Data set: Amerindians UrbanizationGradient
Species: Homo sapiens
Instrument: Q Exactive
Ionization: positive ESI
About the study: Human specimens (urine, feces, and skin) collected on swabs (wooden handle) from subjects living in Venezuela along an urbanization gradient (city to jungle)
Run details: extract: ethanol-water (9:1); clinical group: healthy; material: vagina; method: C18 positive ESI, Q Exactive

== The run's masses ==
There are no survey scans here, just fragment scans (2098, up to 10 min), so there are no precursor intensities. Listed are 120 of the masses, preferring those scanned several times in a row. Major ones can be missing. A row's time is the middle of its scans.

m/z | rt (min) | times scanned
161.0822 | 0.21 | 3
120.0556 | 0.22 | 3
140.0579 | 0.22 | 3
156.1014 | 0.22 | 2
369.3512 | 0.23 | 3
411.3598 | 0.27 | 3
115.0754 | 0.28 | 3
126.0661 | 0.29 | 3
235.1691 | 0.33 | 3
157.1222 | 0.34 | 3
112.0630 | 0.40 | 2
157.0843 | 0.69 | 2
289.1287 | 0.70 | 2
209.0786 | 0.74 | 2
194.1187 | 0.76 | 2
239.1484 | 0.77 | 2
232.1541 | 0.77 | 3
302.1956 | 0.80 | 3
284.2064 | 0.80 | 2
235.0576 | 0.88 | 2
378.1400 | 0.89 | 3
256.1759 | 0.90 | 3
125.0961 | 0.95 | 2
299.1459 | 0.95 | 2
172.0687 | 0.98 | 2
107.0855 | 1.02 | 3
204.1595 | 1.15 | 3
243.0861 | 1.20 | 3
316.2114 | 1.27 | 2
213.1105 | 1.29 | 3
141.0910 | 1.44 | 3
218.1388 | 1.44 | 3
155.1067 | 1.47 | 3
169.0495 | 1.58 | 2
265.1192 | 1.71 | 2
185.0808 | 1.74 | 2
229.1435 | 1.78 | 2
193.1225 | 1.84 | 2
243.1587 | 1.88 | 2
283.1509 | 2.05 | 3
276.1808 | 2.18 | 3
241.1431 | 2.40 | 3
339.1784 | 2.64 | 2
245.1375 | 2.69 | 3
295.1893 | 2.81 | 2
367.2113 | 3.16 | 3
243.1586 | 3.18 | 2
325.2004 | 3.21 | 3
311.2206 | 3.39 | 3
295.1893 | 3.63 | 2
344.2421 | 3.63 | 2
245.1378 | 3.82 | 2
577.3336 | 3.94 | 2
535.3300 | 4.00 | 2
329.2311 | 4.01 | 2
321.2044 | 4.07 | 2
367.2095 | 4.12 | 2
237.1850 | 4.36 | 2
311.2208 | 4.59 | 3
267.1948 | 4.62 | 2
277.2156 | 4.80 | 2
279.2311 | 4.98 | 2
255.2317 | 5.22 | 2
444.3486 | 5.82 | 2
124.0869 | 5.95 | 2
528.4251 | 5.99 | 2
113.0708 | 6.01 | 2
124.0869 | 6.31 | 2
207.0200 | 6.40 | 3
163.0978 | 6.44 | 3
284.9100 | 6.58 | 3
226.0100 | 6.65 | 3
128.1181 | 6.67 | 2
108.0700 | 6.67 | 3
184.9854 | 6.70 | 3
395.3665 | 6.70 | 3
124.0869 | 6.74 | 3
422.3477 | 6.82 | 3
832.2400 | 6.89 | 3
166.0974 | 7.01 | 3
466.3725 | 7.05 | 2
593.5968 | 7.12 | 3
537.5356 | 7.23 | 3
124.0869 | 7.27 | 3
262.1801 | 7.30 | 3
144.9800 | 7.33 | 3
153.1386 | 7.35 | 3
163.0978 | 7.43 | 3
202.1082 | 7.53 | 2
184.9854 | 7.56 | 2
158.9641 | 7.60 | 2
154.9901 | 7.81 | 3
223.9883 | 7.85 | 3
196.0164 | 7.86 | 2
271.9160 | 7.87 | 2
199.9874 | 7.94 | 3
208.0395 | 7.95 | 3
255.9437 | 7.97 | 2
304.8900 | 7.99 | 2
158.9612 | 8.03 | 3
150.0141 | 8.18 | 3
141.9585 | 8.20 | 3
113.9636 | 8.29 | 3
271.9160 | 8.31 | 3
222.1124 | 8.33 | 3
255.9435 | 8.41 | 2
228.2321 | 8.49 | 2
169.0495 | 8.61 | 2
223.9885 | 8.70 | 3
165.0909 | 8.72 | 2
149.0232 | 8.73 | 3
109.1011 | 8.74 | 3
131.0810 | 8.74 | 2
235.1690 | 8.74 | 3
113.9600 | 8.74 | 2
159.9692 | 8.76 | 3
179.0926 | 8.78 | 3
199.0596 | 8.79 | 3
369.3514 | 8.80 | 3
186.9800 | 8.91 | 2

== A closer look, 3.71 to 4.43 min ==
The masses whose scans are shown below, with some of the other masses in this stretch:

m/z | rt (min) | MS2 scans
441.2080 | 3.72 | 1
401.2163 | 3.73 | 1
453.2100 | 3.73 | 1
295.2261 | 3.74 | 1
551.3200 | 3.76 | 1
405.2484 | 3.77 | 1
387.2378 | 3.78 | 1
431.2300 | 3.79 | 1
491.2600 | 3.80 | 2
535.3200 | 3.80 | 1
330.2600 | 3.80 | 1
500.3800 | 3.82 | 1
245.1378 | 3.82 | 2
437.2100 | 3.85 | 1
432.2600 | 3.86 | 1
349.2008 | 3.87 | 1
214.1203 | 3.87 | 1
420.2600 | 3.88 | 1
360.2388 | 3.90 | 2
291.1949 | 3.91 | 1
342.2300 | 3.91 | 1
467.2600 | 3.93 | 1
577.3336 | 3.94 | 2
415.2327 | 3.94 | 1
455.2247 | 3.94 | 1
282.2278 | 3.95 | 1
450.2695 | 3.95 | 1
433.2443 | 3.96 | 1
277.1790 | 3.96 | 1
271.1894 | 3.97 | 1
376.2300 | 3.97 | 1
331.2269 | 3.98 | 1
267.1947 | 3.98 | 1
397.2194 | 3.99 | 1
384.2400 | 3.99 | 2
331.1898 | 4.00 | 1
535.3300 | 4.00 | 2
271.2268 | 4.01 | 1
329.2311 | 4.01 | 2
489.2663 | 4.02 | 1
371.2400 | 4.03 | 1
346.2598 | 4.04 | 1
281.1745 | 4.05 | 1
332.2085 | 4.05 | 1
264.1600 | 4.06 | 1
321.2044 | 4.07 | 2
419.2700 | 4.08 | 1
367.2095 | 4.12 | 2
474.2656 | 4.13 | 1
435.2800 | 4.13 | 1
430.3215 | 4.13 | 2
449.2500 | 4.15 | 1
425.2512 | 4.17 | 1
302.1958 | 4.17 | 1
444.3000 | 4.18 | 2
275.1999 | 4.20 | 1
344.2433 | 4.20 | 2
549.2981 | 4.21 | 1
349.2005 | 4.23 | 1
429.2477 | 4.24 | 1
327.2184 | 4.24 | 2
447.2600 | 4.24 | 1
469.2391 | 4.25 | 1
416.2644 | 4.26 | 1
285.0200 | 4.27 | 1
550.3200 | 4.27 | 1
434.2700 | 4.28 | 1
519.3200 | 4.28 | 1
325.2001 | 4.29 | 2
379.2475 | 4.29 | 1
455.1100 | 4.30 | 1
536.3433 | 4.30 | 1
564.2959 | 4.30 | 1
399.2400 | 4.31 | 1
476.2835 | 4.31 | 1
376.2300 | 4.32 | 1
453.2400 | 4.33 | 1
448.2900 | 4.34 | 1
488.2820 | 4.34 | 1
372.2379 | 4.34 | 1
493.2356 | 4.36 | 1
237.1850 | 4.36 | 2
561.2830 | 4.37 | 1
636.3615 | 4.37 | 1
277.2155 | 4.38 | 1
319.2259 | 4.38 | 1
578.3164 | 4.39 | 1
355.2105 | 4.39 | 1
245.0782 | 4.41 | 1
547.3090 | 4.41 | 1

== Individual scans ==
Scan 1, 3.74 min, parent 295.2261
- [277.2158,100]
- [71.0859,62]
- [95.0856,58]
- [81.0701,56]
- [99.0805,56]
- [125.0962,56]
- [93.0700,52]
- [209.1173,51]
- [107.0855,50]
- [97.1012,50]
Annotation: Ion formula C18H31O3+; adduct and structure open. (p = 1.00).
Fragment ions:
- 277.2158 C18H29O2+ loss of H2O
- 209.1173 C12H17O3+ loss of C6H14
- 107.0855 C8H11+
- 99.0805 C6H11O+
- 97.1012 C7H13+
- 95.0856 C7H11+
- 93.0700 C7H9+
- 81.0701 C6H9+
- 71.0859 C5H11+

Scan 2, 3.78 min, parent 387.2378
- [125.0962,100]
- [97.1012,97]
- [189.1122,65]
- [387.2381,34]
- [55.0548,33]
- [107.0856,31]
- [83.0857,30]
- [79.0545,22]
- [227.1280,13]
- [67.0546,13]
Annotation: Ion formula C20H35O7+; adduct and structure open. (p = 1.00).
Fragment ions:
- 387.2381 precursor
- 227.1280 C12H19O4+
- 189.1122 C9H17O4+
- 107.0856 C8H11+
- 97.1012 C7H13+
- 83.0857 C6H11+
- 79.0545 C6H7+
- 67.0546 C5H7+
- 55.0548 C4H7+

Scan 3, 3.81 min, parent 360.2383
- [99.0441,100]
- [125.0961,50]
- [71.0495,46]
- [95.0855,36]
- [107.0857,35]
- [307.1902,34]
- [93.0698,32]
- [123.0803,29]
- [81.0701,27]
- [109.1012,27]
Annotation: Likely formula C18H30O6 ([M+NH4]+, ion C18H34NO6+). (p = 0.98).
Fragment ions:
- 307.1902 C18H27O4+ loss of 2 H2O + NH3
- 109.1012 C8H13+
- 107.0857 C8H11+
- 99.0441 C5H7O2+
- 95.0855 C7H11+
- 93.0698 C7H9+
- 81.0701 C6H9+
- 71.0495 C4H7O+

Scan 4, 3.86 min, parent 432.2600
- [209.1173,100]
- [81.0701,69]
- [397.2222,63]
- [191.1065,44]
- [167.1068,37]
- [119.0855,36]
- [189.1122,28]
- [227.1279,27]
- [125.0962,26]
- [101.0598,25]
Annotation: Likely formula C21H34O8 ([M+NH4]+, ion C21H38NO8+). (p = 0.99).
Fragment ions:
- 397.2222 C21H33O7+ loss of H2O + NH3
- 227.1279 C12H19O4+
- 209.1173 C12H17O3+
- 191.1065 C12H15O2+
- 189.1122 C9H17O4+
- 167.1068 C10H15O2+
- 119.0855 C9H11+
- 101.0598 C5H9O2+
- 81.0701 C6H9+

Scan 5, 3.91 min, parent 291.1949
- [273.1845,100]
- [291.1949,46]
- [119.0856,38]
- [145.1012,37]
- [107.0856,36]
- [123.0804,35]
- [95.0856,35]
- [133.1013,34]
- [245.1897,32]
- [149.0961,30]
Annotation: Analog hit: FA 18:2;O3 | [M+H-2H2O]+ | delta -2.0157 | -H2. Ion formula C18H27O3+. Treat the relationship as a lead only.
Fragment ions:
- 291.1949 precursor
- 273.1845 C18H25O2+ loss of H2O
- 245.1897 C17H25O+ loss of CH2O2
- 149.0961 C10H13O+
- 145.1012 C11H13+
- 119.0856 C9H11+
- 107.0856 C8H11+
- 95.0856 C7H11+

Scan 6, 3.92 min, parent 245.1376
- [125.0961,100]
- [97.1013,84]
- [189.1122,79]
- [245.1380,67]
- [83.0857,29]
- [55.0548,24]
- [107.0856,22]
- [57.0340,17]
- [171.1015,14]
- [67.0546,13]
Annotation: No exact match. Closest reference: Diethyl 2-methyl-3-oxosuccinate, CCOC(=O)C(=O)C(C)C(=O)OCC ([M+H]+ 203.0914), shifted by +42.0470 (+C3H6). That gives C12H20O5 ([M+H]+). The scaffold is a hypothesis.
Fragment ions:
- 245.1380 precursor
- 189.1122 C9H17O4+ loss of C3H4O
- 171.1015 C9H15O3+ loss of C3H6O2
- 107.0856 C8H11+
- 97.1013 C7H13+
- 83.0857 C6H11+
- 67.0546 C5H7+
- 57.0340 C3H5O+
- 55.0548 C4H7+

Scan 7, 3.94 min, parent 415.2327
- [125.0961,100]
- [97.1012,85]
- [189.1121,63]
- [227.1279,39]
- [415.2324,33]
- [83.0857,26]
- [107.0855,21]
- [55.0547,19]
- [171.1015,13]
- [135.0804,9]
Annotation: Appears at about the same time as scan 4, and the two masses fit one molecule, C21H34O8, as [M+NH4]+ there and [M+H]+ here. The ion is then C21H35O8+.
Fragment ions:
- 415.2324 precursor
- 227.1279 C12H19O4+
- 189.1121 C9H17O4+
- 171.1015 C9H15O3+
- 107.0855 C8H11+
- 97.1012 C7H13+
- 83.0857 C6H11+
- 55.0547 C4H7+

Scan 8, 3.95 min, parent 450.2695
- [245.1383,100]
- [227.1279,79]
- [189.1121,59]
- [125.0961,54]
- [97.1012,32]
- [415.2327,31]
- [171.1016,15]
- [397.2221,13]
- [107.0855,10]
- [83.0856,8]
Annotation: Tentative composition C21H40NO9+.
Fragment ions:
- 415.2327 C21H35O8+ loss of H2O + NH3
- 397.2221 C21H33O7+ loss of 2 H2O + NH3
- 245.1383 C12H21O5+
- 227.1279 C12H19O4+
- 189.1121 C9H17O4+
- 171.1016 C9H15O3+
- 107.0855 C8H11+
- 97.1012 C7H13+
- 83.0856 C6H11+

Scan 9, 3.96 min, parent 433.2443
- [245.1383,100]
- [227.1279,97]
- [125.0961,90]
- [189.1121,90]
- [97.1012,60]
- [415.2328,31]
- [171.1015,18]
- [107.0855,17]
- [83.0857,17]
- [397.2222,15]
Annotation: Tentative composition C21H37O9+.
Fragment ions:
- 415.2328 C21H35O8+ loss of H2O
- 397.2222 C21H33O7+ loss of 2 H2O
- 245.1383 C12H21O5+
- 227.1279 C12H19O4+
- 189.1121 C9H17O4+
- 171.1015 C9H15O3+
- 107.0855 C8H11+
- 97.1012 C7H13+
- 83.0857 C6H11+

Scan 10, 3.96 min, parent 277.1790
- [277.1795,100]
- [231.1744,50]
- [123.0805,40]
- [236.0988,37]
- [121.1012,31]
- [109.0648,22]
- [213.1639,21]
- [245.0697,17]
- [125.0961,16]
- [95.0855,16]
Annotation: Ion formula C17H25O3+; adduct and structure open. (p = 1.00).
Fragment ions:
- 277.1795 precursor
- 231.1744 C16H23O+ loss of CH2O2
- 213.1639 C16H21+ loss of CH2O2 + H2O
- 109.0648 C7H9O+
- 95.0855 C7H11+
Structure candidates for C17H24O3 [M+H]+, most likely first:
- 13-Keto-8(14)-Podocarpen-18-oic acid, CC1(C(=O)O)CCCC2(C)C3CCC(=O)C=C3CCC12: 0.44
- none of these: 0.56

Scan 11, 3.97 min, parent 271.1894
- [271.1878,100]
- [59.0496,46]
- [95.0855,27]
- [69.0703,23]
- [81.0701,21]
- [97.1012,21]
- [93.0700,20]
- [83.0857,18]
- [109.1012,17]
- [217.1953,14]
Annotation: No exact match. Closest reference: Nephrosteranic acid, CCCCCCCCCCCC1OC(=O)C(C)C1C(=O)O ([M+H]+ 299.2217), shifted by -28.0313 (-C2H4). Formula C15H26O4, [M+H]+. Treat the relationship as a lead only.
Fragment ions:
- 271.1878 precursor
- 109.1012 C8H13+
- 97.1012 C7H13+
- 95.0855 C7H11+
- 93.0700 C7H9+
- 83.0857 C6H11+
- 81.0701 C6H9+
- 69.0703 C5H9+

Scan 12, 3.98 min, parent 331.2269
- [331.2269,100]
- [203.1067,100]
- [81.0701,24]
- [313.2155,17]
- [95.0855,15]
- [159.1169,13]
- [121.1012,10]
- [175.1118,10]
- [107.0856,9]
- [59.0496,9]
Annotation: Ion formula C21H31O3+; adduct and structure open. (p = 1.00).
Fragment ions:
- 331.2269 precursor
- 313.2155 C21H29O2+ loss of H2O
- 203.1067 C13H15O2+
- 175.1118 C12H15O+
- 159.1169 C12H15+
- 107.0856 C8H11+
- 95.0855 C7H11+
- 81.0701 C6H9+
- 59.0496 C3H7O+

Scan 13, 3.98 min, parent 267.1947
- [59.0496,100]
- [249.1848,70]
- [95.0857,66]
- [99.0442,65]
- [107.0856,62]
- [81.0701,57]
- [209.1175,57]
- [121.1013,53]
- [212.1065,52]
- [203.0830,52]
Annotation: Likely formula C16H26O3 ([M+H]+, ion C16H27O3+). (p = 0.91).
Fragment ions:
- 249.1848 C16H25O2+ loss of H2O
- 209.1175 C12H17O3+ loss of C4H10
- 107.0856 C8H11+
- 99.0442 C5H7O2+
- 95.0857 C7H11+
- 81.0701 C6H9+
- 59.0496 C3H7O+

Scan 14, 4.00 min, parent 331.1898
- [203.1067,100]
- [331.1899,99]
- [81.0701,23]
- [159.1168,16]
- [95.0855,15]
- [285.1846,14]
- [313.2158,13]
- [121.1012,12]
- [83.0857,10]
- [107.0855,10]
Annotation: Ion formula C20H27O4+; adduct and structure open. (p = 1.00). Likely class: Prenol lipids.
Fragment ions:
- 331.1899 precursor
- 285.1846 C19H25O2+ loss of CH2O2
- 203.1067 C13H15O2+
- 159.1168 C12H15+
- 107.0855 C8H11+
- 95.0855 C7H11+
- 83.0857 C6H11+
- 81.0701 C6H9+

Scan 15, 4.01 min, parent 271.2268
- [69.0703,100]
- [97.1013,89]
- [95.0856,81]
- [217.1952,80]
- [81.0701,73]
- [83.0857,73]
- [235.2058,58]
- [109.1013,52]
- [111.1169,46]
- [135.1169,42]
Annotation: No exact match. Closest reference: Nephrosteranic acid, CCCCCCCCCCCC1OC(=O)C(C)C1C(=O)O ([M+H]+ 299.2217), shifted by -27.9949 (-CO). Formula C16H30O3, [M+H]+. The scaffold is a hypothesis.
Fragment ions:
- 235.2058 C16H27O+ loss of 2 H2O
- 217.1952 C16H25+ loss of 3 H2O
- 135.1169 C10H15+
- 109.1013 C8H13+
- 97.1013 C7H13+
- 95.0856 C7H11+
- 83.0857 C6H11+
- 81.0701 C6H9+
- 69.0703 C5H9+

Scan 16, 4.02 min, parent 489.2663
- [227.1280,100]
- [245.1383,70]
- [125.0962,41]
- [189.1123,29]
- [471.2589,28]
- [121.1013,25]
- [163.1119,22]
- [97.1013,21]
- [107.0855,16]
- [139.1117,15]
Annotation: Ion formula C24H41O10+; adduct and structure open. (p = 0.98).
Fragment ions:
- 471.2589 C24H39O9+ loss of H2O
- 245.1383 C12H21O5+
- 227.1280 C12H19O4+
- 189.1123 C9H17O4+
- 163.1119 C11H15O+
- 139.1117 C9H15O+
- 107.0855 C8H11+
- 97.1013 C7H13+

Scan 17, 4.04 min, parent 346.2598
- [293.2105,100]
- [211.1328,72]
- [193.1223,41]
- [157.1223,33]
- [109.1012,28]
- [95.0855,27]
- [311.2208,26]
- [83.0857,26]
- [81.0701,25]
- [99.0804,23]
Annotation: Likely formula C18H32O5 ([M+NH4]+, ion C18H36NO5+). (p = 0.99).
Fragment ions:
- 311.2208 C18H31O4+ loss of H2O + NH3
- 293.2105 C18H29O3+ loss of 2 H2O + NH3
- 157.1223 C9H17O2+
- 109.1012 C8H13+
- 99.0804 C6H11O+
- 95.0855 C7H11+
- 83.0857 C6H11+
- 81.0701 C6H9+

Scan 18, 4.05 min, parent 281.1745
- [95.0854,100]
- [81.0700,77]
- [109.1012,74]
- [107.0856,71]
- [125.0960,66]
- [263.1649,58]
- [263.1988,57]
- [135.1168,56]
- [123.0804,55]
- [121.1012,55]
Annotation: Ion formula C16H25O4+; adduct and structure open. (p = 0.98).
Fragment ions:
- 263.1649 C16H23O3+ loss of H2O
- 135.1168 C10H15+
- 109.1012 C8H13+
- 107.0856 C8H11+
- 95.0854 C7H11+
- 81.0700 C6H9+

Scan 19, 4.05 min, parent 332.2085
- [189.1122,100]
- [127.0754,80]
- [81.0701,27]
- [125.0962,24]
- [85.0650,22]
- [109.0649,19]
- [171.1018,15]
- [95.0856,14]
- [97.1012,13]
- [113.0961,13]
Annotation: Likely formula C16H26O6 ([M+NH4]+, ion C16H30NO6+). (p = 0.93).
Fragment ions:
- 189.1122 C9H17O4+
- 171.1018 C9H15O3+
- 127.0754 C7H11O2+
- 113.0961 C7H13O+
- 109.0649 C7H9O+
- 97.1012 C7H13+
- 95.0856 C7H11+
- 85.0650 C5H9O+
- 81.0701 C6H9+

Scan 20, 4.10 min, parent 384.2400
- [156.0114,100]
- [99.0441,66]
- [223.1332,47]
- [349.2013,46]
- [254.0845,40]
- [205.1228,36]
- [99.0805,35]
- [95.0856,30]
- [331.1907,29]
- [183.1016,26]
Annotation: Ion formula C20H34NO6+; adduct and structure open. (p = 0.97).
Fragment ions:
- 349.2013 C20H29O5+ loss of H2O + NH3
- 331.1907 C20H27O4+ loss of 2 H2O + NH3
- 223.1332 C13H19O3+
- 205.1228 C13H17O2+
- 183.1016 C10H15O3+
- 99.0805 C6H11O+
- 99.0441 C5H7O2+
- 95.0856 C7H11+

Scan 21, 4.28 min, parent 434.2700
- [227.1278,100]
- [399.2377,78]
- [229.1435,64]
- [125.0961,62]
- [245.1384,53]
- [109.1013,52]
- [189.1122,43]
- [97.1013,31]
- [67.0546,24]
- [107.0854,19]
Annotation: Fragments with one fitting formula: 109.1013 C8H13+, 107.0854 C8H11+, 97.1013 C7H13+, 67.0546 C5H7+.

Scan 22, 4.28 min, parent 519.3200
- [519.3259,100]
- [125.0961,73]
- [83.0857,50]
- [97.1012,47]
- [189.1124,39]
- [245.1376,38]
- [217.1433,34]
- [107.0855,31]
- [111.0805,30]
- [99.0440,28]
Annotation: Fragments with one fitting formula: 107.0855 C8H11+, 97.1012 C7H13+, 83.0857 C6H11+. Formula candidates: C25H48N2O7P+ 0.49.

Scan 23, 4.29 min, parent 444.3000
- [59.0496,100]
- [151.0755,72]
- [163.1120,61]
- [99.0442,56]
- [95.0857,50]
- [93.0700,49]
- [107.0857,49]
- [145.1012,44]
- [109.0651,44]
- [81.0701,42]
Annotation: Fragments with one fitting formula: 163.1120 C11H15O+, 145.1012 C11H13+, 109.0651 C7H9O+, 107.0857 C8H11+, 95.0857 C7H11+, 93.0700 C7H9+, 81.0701 C6H9+, 59.0496 C3H7O+.

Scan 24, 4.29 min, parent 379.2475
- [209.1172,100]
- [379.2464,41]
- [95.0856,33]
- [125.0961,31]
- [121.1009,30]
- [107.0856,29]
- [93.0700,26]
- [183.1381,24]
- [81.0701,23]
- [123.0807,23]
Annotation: Likely formula C22H34O5 ([M+H]+, ion C22H35O5+). (p = 0.83).
Fragment ions:
- 379.2464 precursor
- 209.1172 C12H17O3+
- 183.1381 C11H19O2+
- 107.0856 C8H11+
- 95.0856 C7H11+
- 93.0700 C7H9+
- 81.0701 C6H9+

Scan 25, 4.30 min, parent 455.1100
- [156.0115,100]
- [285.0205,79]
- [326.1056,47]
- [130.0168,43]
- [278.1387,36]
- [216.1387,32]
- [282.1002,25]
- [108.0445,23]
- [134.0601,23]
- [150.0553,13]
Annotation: Unknown.

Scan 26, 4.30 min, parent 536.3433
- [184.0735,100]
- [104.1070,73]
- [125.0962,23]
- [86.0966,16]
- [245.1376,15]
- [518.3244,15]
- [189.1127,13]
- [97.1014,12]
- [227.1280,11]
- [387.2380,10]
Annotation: Fragments with one fitting formula: 104.1070 C5H14NO+, 97.1014 C7H13+, 86.0966 C5H12N+.

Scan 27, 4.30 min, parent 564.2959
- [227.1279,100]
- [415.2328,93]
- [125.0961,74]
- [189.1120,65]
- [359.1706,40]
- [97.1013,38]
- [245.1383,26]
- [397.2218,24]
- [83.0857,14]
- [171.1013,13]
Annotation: Fragments with one fitting formula: 97.1013 C7H13+, 83.0857 C6H11+.

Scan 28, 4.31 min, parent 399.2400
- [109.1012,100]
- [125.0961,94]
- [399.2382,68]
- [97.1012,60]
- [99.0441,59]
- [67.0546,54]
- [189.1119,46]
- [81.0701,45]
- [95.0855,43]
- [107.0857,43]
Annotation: Likely formula C21H34O7 ([M+H]+, ion C21H35O7+). (p = 0.85).
Fragment ions:
- 399.2382 precursor
- 189.1119 C9H17O4+
- 109.1012 C8H13+
- 107.0857 C8H11+
- 99.0441 C5H7O2+
- 97.1012 C7H13+
- 95.0855 C7H11+
- 81.0701 C6H9+
- 67.0546 C5H7+

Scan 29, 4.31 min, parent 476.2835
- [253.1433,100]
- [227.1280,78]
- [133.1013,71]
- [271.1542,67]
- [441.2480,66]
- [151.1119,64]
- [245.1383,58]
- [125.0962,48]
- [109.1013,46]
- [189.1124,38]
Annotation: Likely formula C23H38O9 ([M+NH4]+, ion C23H42NO9+). A better scan would help confirm this. (p = 0.71).
Fragment ions:
- 441.2480 C23H37O8+ loss of H2O + NH3
- 271.1542 C14H23O5+
- 253.1433 C14H21O4+
- 245.1383 C12H21O5+
- 227.1280 C12H19O4+
- 189.1124 C9H17O4+
- 151.1119 C10H15O+
- 109.1013 C8H13+

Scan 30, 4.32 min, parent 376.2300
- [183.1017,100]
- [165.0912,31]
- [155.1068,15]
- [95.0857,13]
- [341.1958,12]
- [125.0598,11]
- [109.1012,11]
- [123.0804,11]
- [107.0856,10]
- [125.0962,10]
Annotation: Formula candidates: C16H35NNaO7+ 0.81. Top candidate: [M+Na]+ of C16H35NO7. If C16H35NNaO7+: fragments: 183.1017 C10H15O3+, 165.0912 C10H13O2+, 155.1068 C9H15O2+, 125.0598 C7H9O2+, 109.1012 C8H13+, 107.0856 C8H11+, 95.0857 C7H11+.

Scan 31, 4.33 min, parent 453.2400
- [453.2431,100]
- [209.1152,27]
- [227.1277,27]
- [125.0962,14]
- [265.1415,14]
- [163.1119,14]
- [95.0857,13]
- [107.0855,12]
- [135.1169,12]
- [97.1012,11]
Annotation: Tentative composition C26H38KO4+. Another ion of the same compound would help confirm this. (p = 0.78).
Fragment ions:
- 453.2431 precursor
- 227.1277 C12H19O4+
- 163.1119 C11H15O+
- 135.1169 C10H15+
- 107.0855 C8H11+
- 97.1012 C7H13+
- 95.0857 C7H11+

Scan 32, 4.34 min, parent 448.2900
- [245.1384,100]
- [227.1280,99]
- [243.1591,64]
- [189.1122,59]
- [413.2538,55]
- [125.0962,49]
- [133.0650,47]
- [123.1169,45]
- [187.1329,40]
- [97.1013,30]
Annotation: Tentative composition C22H42NO8+.
Fragment ions:
- 413.2538 C22H37O7+ loss of H2O + NH3
- 245.1384 C12H21O5+
- 243.1591 C13H23O4+
- 227.1280 C12H19O4+
- 189.1122 C9H17O4+
- 187.1329 C10H19O3+
- 133.0650 C9H9O+
- 123.1169 C9H15+
- 97.1013 C7H13+

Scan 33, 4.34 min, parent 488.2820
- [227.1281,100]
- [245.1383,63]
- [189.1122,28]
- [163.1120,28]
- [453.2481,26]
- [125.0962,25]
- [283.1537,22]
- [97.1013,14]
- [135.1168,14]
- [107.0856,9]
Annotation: Tentative composition C24H42NO9+. Another ion of the same compound would help confirm this. (p = 0.58).
Fragment ions:
- 453.2481 C24H37O8+ loss of H2O + NH3
- 283.1537 C15H23O5+
- 245.1383 C12H21O5+
- 227.1281 C12H19O4+
- 189.1122 C9H17O4+
- 163.1120 C11H15O+
- 135.1168 C10H15+
- 107.0856 C8H11+
- 97.1013 C7H13+

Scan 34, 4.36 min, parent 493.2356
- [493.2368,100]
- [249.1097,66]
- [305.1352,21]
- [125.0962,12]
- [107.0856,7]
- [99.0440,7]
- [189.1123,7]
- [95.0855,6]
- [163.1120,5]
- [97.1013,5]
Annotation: Fragments with one fitting formula: 163.1120 C11H15O+, 107.0856 C8H11+, 97.1013 C7H13+, 95.0855 C7H11+.

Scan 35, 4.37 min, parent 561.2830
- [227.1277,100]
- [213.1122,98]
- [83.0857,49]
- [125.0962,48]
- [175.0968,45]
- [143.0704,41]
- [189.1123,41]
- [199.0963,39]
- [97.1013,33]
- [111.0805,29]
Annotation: Fragments with one fitting formula: 97.1013 C7H13+, 83.0857 C6H11+. Formula candidates: C27H46O10P+ 0.38.

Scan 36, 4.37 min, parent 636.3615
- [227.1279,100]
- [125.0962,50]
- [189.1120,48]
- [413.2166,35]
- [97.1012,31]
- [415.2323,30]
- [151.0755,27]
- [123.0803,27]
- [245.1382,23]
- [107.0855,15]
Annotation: Tentative composition C30H54NO13+.
Fragment ions:
- 415.2323 C21H35O8+
- 413.2166 C21H33O8+
- 245.1382 C12H21O5+
- 227.1279 C12H19O4+
- 189.1120 C9H17O4+
- 151.0755 C9H11O2+
- 107.0855 C8H11+
- 97.1012 C7H13+

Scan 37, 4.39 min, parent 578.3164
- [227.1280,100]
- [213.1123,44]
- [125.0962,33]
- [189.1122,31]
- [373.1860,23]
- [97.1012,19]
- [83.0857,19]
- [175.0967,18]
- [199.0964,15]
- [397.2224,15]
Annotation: Tentative composition C27H48NO12+.
Fragment ions:
- 397.2224 C21H33O7+
- 373.1860 C18H29O8+
- 227.1280 C12H19O4+
- 213.1123 C11H17O4+
- 199.0964 C10H15O4+
- 189.1122 C9H17O4+
- 175.0967 C8H15O4+
- 97.1012 C7H13+
- 83.0857 C6H11+

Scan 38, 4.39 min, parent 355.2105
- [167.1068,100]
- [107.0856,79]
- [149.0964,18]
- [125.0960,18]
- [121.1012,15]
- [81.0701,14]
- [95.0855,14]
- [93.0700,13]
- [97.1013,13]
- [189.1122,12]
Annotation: Likely formula C19H30O6 ([M+H]+, ion C19H31O6+). (p = 0.85).
Fragment ions:
- 189.1122 C9H17O4+
- 167.1068 C10H15O2+
- 149.0964 C10H13O+
- 107.0856 C8H11+
- 97.1013 C7H13+
- 95.0855 C7H11+
- 93.0700 C7H9+
- 81.0701 C6H9+

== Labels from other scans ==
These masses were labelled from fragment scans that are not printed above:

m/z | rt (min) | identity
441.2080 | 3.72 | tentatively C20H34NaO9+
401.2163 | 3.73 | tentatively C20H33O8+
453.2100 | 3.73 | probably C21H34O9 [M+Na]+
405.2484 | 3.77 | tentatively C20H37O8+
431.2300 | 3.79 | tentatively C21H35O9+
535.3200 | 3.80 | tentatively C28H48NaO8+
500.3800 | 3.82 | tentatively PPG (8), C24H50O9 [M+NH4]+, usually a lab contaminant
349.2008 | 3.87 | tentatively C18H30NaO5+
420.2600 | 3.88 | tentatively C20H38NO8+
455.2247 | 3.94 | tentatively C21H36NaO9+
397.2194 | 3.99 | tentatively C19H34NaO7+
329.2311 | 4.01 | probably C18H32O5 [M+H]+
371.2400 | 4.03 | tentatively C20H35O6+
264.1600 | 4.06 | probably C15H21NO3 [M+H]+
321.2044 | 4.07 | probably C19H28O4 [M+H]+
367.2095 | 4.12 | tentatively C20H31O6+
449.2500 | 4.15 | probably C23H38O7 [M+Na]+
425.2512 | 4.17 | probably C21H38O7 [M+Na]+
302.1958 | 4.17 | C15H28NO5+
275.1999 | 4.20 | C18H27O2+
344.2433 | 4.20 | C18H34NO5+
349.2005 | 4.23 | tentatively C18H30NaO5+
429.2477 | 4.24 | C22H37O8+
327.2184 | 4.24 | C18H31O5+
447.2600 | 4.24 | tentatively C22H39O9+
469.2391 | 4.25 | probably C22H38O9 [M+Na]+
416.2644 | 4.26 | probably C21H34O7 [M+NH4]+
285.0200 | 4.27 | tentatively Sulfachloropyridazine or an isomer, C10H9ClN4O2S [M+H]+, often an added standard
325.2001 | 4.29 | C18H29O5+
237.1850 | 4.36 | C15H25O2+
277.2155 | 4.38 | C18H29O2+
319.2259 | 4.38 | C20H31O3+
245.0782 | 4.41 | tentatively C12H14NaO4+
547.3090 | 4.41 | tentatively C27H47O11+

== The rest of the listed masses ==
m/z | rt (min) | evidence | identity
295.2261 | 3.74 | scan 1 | C18H31O3+
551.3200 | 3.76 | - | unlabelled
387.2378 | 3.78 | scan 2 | C20H35O7+
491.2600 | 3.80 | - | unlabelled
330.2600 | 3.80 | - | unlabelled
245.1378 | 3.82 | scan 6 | probably C12H20O5 [M+H]+
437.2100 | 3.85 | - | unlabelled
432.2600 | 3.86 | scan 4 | probably C21H34O8 [M+NH4]+
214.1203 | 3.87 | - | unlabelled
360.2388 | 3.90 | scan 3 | probably C18H30O6 [M+NH4]+
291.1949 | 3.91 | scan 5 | C18H27O3+
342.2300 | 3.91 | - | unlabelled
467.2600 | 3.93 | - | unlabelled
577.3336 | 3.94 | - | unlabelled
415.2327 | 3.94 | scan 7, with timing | probably [M+H]+ of the molecule that gives 432.2600 (C21H34O8)
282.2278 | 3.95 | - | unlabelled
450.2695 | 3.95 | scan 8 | tentatively C21H40NO9+
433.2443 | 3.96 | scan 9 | tentatively C21H37O9+
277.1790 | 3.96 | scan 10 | C17H25O3+
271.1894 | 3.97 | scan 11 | probably C15H26O4 [M+H]+
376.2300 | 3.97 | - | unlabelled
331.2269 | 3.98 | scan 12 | C21H31O3+
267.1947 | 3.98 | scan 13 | probably C16H26O3 [M+H]+
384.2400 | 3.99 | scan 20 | C20H34NO6+
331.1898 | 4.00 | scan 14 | C20H27O4+
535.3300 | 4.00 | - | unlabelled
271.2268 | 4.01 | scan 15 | probably C16H30O3 [M+H]+
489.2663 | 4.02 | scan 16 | C24H41O10+
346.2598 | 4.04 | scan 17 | probably C18H32O5 [M+NH4]+
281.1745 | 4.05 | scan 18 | C16H25O4+
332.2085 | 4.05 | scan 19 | probably C16H26O6 [M+NH4]+
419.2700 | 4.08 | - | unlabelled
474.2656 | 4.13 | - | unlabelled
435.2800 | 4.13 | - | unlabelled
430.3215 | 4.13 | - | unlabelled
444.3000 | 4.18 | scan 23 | unlabelled
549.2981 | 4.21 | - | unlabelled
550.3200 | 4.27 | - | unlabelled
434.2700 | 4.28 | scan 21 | unlabelled
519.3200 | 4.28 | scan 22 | unlabelled
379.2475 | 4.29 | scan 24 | probably C22H34O5 [M+H]+
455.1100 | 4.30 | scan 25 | unlabelled
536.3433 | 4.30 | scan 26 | unlabelled
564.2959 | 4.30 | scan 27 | unlabelled
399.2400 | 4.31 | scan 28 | probably C21H34O7 [M+H]+
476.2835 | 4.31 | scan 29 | probably C23H38O9 [M+NH4]+
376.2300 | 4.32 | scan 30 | unlabelled
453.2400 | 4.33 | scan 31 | tentatively C26H38KO4+
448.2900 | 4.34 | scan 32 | tentatively C22H42NO8+
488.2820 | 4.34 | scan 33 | tentatively C24H42NO9+
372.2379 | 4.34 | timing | probably [M+NH4]+ of the molecule that gives 355.2105 (C19H30O6)
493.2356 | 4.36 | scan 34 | unlabelled
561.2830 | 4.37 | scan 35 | unlabelled
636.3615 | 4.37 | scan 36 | tentatively C30H54NO13+
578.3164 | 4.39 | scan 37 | tentatively C27H48NO12+
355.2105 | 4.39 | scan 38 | probably C19H30O6 [M+H]+

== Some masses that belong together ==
- At 3.86 min, 2 masses probably come from one molecule, C21H34O8: 432.2600 [M+NH4]+ and 415.2327 [M+H]+.
- At 4.39 min, 2 masses probably come from one molecule, C19H30O6: 355.2105 [M+H]+ and 372.2379 [M+NH4]+.